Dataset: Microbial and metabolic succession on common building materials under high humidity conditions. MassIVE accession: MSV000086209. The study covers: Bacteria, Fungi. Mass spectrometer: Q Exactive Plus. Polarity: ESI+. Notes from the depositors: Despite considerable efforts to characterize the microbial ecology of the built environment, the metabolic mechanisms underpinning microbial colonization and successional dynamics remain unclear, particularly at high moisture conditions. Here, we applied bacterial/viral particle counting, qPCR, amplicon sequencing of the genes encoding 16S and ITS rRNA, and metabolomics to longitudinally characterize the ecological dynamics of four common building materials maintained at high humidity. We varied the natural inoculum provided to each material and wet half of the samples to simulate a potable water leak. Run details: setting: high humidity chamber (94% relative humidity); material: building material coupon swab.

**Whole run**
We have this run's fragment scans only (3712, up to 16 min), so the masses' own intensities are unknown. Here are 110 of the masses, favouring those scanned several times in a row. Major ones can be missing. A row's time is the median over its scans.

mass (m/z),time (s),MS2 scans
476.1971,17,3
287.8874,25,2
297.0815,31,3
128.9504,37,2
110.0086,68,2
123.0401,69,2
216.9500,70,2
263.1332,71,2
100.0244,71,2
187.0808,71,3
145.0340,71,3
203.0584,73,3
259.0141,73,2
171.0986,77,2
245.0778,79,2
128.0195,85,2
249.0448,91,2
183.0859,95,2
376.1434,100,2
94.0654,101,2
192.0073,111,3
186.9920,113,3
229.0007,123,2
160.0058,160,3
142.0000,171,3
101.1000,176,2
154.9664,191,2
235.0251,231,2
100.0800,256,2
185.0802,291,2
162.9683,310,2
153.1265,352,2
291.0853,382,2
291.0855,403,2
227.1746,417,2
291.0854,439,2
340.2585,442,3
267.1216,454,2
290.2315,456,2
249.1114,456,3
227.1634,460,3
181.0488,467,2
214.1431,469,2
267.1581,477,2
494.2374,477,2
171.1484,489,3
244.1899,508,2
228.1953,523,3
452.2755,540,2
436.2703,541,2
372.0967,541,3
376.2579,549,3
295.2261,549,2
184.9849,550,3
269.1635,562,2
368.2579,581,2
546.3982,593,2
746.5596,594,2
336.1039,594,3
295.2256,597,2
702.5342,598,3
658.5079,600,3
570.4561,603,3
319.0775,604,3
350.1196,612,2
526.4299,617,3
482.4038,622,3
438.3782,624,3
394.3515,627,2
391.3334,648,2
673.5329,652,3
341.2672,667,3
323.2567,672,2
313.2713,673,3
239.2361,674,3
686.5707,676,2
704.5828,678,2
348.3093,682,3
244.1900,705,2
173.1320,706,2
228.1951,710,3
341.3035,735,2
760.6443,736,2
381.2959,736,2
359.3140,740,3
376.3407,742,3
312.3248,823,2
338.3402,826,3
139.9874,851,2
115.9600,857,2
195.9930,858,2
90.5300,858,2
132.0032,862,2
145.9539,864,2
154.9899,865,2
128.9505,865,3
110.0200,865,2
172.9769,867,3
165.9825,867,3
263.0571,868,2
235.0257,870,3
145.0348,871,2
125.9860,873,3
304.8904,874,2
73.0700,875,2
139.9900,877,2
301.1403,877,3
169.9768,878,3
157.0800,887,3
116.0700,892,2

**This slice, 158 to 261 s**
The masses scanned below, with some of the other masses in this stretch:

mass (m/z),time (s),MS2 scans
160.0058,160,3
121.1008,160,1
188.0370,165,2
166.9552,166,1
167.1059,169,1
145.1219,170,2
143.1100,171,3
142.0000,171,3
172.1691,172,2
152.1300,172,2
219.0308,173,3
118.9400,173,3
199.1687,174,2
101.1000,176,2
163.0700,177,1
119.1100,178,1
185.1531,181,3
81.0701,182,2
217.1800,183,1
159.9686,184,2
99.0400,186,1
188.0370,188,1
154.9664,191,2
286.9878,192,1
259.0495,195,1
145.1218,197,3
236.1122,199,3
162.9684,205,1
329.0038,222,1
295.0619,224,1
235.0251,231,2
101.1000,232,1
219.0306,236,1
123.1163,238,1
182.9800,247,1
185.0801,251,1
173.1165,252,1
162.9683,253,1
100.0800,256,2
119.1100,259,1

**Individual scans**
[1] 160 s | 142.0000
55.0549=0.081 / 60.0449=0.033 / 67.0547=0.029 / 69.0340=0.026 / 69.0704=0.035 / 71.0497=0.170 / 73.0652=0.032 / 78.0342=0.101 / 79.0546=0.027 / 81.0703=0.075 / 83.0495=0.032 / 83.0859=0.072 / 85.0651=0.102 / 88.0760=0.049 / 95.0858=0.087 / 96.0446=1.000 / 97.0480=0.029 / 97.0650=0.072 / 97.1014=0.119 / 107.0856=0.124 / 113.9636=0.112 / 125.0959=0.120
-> Unassigned.

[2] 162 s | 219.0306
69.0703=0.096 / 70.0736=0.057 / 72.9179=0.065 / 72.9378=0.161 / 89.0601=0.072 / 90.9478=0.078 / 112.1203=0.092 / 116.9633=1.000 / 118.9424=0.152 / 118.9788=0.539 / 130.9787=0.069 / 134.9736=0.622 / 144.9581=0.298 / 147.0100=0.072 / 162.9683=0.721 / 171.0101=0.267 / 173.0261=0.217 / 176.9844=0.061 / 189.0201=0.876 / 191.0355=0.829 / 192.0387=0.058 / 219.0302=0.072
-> Probably not a sample metabolite as such: iron adduct ion, FeC7H15O4+.

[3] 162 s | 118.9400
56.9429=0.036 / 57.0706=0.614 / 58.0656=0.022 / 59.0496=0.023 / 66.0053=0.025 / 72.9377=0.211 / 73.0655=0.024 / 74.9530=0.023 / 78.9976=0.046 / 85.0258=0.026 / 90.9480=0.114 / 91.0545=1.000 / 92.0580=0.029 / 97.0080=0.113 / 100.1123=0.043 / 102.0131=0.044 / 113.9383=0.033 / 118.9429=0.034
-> No confident match or formula.

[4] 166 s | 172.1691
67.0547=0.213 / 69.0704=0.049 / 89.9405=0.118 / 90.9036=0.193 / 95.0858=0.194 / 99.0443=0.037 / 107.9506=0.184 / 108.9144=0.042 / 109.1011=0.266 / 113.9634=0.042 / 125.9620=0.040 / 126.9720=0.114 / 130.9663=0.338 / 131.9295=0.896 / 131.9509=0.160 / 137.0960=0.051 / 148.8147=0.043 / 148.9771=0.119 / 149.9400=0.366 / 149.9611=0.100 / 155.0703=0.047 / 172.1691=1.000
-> Best ion formula, uncertain: C10H22NO+. Some main peaks are unassigned, so the spectrum may be mixed.

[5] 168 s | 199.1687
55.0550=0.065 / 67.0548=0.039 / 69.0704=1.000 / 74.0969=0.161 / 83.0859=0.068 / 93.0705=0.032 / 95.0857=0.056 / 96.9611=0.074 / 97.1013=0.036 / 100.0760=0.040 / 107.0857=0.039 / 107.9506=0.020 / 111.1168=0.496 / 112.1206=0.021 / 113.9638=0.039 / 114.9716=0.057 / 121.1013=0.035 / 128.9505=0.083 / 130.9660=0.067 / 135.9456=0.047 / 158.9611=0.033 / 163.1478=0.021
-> Likely formula C12H22O2 ([M+H]+, ion C12H23O2+).
Annotated peaks: 55.0550: C4H7+; 69.0704: C5H9+; 83.0859: C6H11+; 95.0857: C7H11+; 111.1168: C8H15+ loss of C4H8O2

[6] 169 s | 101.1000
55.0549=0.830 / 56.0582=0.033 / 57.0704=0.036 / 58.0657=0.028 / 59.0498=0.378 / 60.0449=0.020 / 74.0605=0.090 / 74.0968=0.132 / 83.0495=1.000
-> No annotation.

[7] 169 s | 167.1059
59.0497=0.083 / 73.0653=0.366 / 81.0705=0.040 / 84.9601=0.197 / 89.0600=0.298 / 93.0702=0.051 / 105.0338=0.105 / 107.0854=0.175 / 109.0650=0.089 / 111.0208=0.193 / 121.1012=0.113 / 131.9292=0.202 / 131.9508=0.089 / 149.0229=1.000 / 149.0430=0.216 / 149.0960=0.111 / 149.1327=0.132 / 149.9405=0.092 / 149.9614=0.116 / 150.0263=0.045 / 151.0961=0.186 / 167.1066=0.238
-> Likely formula C10H14O2 ([M+H]+, ion C10H15O2+). Some main peaks are unassigned, so the spectrum may be mixed.

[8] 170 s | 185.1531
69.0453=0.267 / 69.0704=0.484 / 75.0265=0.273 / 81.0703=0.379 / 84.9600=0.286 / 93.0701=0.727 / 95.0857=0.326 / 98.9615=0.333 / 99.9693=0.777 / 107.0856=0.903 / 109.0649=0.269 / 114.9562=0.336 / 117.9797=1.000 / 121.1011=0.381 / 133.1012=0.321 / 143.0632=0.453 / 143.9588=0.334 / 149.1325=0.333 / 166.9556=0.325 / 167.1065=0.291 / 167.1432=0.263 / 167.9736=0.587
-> Likely formula C11H20O2 ([M+H]+, ion C11H21O2+).
Annotated peaks: 69.0704: C5H9+; 81.0703: C6H9+; 93.0701: C7H9+; 95.0857: C7H11+ loss of C4H10O2; 107.0856: C8H11+; 121.1011: C9H13+; 133.1012: C10H13+; 149.1325: C11H17+ loss of 2 H2O; 167.1432: C11H19O+ loss of H2O

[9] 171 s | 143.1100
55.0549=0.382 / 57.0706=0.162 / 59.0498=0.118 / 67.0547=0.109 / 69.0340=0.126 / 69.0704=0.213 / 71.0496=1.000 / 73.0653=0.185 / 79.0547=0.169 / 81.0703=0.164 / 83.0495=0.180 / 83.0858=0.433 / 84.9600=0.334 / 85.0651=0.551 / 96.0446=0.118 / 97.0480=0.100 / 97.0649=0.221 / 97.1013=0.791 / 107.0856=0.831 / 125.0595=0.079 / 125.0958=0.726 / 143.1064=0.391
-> Unassigned.

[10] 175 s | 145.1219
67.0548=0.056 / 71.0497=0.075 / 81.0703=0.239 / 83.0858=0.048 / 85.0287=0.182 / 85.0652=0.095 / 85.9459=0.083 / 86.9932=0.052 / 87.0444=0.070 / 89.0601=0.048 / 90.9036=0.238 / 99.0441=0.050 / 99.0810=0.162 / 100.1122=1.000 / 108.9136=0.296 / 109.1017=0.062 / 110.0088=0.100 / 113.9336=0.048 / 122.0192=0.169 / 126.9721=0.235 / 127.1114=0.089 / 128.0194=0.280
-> Likely formula C8H16O2 ([M+H]+, ion C8H17O2+). Some main peaks are unassigned, so the spectrum may be mixed.

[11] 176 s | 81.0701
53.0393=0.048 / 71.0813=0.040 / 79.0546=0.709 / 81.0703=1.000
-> The ion is C6H9+. This scan alone may not settle the call.

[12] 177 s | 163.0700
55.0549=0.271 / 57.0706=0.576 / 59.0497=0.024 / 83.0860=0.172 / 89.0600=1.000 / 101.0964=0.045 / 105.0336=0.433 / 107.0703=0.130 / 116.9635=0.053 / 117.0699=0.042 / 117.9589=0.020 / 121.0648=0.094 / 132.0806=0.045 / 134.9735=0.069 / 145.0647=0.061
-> By mass alone: 107.0703 C4H11O3+, 89.0600 C4H9O2+. Often a marker: 89.0600 (polyethylene glycol unit); isomers are possible.

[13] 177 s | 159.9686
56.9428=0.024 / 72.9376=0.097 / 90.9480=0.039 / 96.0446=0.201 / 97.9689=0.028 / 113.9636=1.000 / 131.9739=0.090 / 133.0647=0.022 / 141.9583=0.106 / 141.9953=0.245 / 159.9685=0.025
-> Likely inorganic or metal-containing ion.

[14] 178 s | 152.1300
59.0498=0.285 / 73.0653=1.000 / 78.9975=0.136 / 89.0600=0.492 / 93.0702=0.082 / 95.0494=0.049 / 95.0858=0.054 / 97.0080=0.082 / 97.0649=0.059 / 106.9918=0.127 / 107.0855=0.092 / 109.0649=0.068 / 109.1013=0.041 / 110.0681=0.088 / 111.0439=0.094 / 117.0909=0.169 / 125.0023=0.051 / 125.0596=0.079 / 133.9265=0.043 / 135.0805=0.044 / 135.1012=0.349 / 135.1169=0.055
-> By mass alone: 107.0855 C8H11+, 95.0858 C7H11+, 93.0702 C7H9+.

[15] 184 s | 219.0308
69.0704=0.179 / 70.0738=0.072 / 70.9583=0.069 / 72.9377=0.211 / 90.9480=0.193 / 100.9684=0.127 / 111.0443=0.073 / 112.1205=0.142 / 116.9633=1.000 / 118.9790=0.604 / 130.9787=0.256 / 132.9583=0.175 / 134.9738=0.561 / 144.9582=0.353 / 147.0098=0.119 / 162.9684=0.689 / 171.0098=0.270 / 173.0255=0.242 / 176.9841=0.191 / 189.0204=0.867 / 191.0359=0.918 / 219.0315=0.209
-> Probably not a sample metabolite as such: iron adduct ion, FeC7H15O4+.

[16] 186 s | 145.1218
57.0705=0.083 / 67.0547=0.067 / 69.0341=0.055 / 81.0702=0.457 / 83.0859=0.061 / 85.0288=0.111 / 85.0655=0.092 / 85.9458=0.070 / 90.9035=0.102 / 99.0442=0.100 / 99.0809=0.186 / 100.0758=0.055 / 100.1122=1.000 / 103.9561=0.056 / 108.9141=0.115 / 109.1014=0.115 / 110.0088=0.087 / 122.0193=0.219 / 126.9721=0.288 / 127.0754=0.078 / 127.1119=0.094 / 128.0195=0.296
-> Likely formula C8H16O2 ([M+H]+, ion C8H17O2+). Some main peaks are unassigned, so the spectrum may be mixed.

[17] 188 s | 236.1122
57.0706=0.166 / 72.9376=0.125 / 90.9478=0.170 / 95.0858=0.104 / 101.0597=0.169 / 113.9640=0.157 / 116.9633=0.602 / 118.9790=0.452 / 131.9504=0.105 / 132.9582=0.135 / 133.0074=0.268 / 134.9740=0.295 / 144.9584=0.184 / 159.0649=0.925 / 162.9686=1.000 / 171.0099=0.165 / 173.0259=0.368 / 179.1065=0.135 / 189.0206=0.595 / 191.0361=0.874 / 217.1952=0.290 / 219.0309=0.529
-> Likely formula C9H14O6 ([M+NH4]+, ion C9H18NO6+). Some main peaks are unassigned, so the spectrum may be mixed.

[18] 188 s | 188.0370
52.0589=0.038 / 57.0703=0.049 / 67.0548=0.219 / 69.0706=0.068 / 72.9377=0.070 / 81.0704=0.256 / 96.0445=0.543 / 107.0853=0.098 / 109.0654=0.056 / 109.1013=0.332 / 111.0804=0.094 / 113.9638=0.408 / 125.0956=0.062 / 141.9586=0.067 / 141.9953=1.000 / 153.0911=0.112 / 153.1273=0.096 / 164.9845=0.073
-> Best ion formula, uncertain: C7H10NO3S+.
Annotated peaks: 57.0703: C4H9+; 67.0548: C5H7+; 69.0706: C5H9+; 81.0704: C6H9+; 96.0445: C5H6NO+ loss of C2H4O2S; 109.0654: C7H9O+ loss of HNO2S; 113.9638: C3NO2S+ loss of C4H10O; 141.9953: C5H4NO2S+ loss of C2H6O

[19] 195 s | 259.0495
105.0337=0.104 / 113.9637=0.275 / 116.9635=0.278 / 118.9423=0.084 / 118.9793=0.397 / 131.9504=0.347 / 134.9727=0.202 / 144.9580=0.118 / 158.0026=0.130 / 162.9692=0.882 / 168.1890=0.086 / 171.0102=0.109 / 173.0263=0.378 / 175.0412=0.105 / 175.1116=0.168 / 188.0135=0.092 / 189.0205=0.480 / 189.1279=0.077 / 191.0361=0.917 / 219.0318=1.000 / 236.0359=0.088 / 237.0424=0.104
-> Probably not a sample metabolite as such: iron adduct ion, FeC9H17NO4+.

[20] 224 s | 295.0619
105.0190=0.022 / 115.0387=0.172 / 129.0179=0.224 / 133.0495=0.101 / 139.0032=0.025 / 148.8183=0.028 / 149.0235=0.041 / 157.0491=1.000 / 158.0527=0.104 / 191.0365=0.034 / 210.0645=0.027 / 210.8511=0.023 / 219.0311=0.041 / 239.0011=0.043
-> By mass alone: 115.0387 C5H7O3+. Candidate ion formulas, none certain: C14H15O5S+, score 0.39.

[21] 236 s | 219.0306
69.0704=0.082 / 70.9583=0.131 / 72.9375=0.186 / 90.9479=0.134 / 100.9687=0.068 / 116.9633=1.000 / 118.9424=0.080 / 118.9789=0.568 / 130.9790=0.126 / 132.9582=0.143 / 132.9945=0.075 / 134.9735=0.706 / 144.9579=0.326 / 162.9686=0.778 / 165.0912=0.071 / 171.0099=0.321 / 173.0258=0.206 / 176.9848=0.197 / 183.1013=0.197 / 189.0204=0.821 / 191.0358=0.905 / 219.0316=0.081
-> Probably not a sample metabolite as such: iron adduct ion, FeC7H15O4+.

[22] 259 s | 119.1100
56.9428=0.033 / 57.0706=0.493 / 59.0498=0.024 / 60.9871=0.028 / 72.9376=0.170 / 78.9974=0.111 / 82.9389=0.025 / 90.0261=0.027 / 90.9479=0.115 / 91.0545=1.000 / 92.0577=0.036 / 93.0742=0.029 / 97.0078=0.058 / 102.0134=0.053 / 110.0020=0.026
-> No confident match or formula.

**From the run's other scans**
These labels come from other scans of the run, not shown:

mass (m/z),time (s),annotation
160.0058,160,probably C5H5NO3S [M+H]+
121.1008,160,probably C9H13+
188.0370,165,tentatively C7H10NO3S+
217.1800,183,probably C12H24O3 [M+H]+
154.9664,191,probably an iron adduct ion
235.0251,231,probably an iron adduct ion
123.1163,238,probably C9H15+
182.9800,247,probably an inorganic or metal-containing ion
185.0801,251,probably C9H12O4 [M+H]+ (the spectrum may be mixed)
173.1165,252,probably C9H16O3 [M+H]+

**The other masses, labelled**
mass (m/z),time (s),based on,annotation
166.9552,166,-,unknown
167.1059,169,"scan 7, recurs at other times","probably C10H14O2 [M+H]+ (the spectrum may be mixed) (perhaps background, or a peak's tail)"
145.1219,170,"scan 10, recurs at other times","probably C8H16O2 [M+H]+ (the spectrum may be mixed) (perhaps background, or a peak's tail)"
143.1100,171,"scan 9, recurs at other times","unknown (perhaps background, or a peak's tail)"
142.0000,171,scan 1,unknown
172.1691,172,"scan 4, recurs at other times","tentatively C10H22NO+ (the spectrum may be mixed) (perhaps background, or a peak's tail)"
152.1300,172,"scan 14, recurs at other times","unknown (perhaps background, or a peak's tail)"
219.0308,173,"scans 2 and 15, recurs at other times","probably an iron adduct ion (perhaps background, or a peak's tail)"
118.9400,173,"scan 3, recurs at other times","unknown (perhaps background, or a peak's tail)"
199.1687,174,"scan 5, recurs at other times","probably C12H22O2 [M+H]+ (perhaps background, or a peak's tail)"
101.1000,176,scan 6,unknown
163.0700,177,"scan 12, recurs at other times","unknown (perhaps background, or a peak's tail)"
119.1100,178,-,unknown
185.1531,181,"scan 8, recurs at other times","probably C11H20O2 [M+H]+ (perhaps background, or a peak's tail)"
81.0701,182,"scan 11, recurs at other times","probably C6H9+ (perhaps background, or a peak's tail)"
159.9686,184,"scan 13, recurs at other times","probably an inorganic or metal-containing ion (perhaps background, or a peak's tail)"
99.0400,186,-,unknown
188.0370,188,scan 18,tentatively C7H10NO3S+
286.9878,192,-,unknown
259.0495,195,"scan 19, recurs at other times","probably an iron adduct ion (perhaps background, or a peak's tail)"
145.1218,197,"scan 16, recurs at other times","probably C8H16O2 [M+H]+ (the spectrum may be mixed) (perhaps background, or a peak's tail)"
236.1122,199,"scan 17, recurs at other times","probably C9H14O6 [M+NH4]+ (the spectrum may be mixed) (perhaps background, or a peak's tail)"
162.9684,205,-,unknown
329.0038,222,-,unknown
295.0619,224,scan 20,unknown
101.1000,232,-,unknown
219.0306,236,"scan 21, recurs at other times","probably an iron adduct ion (perhaps background, or a peak's tail)"
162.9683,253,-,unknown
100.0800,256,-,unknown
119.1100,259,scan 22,unknown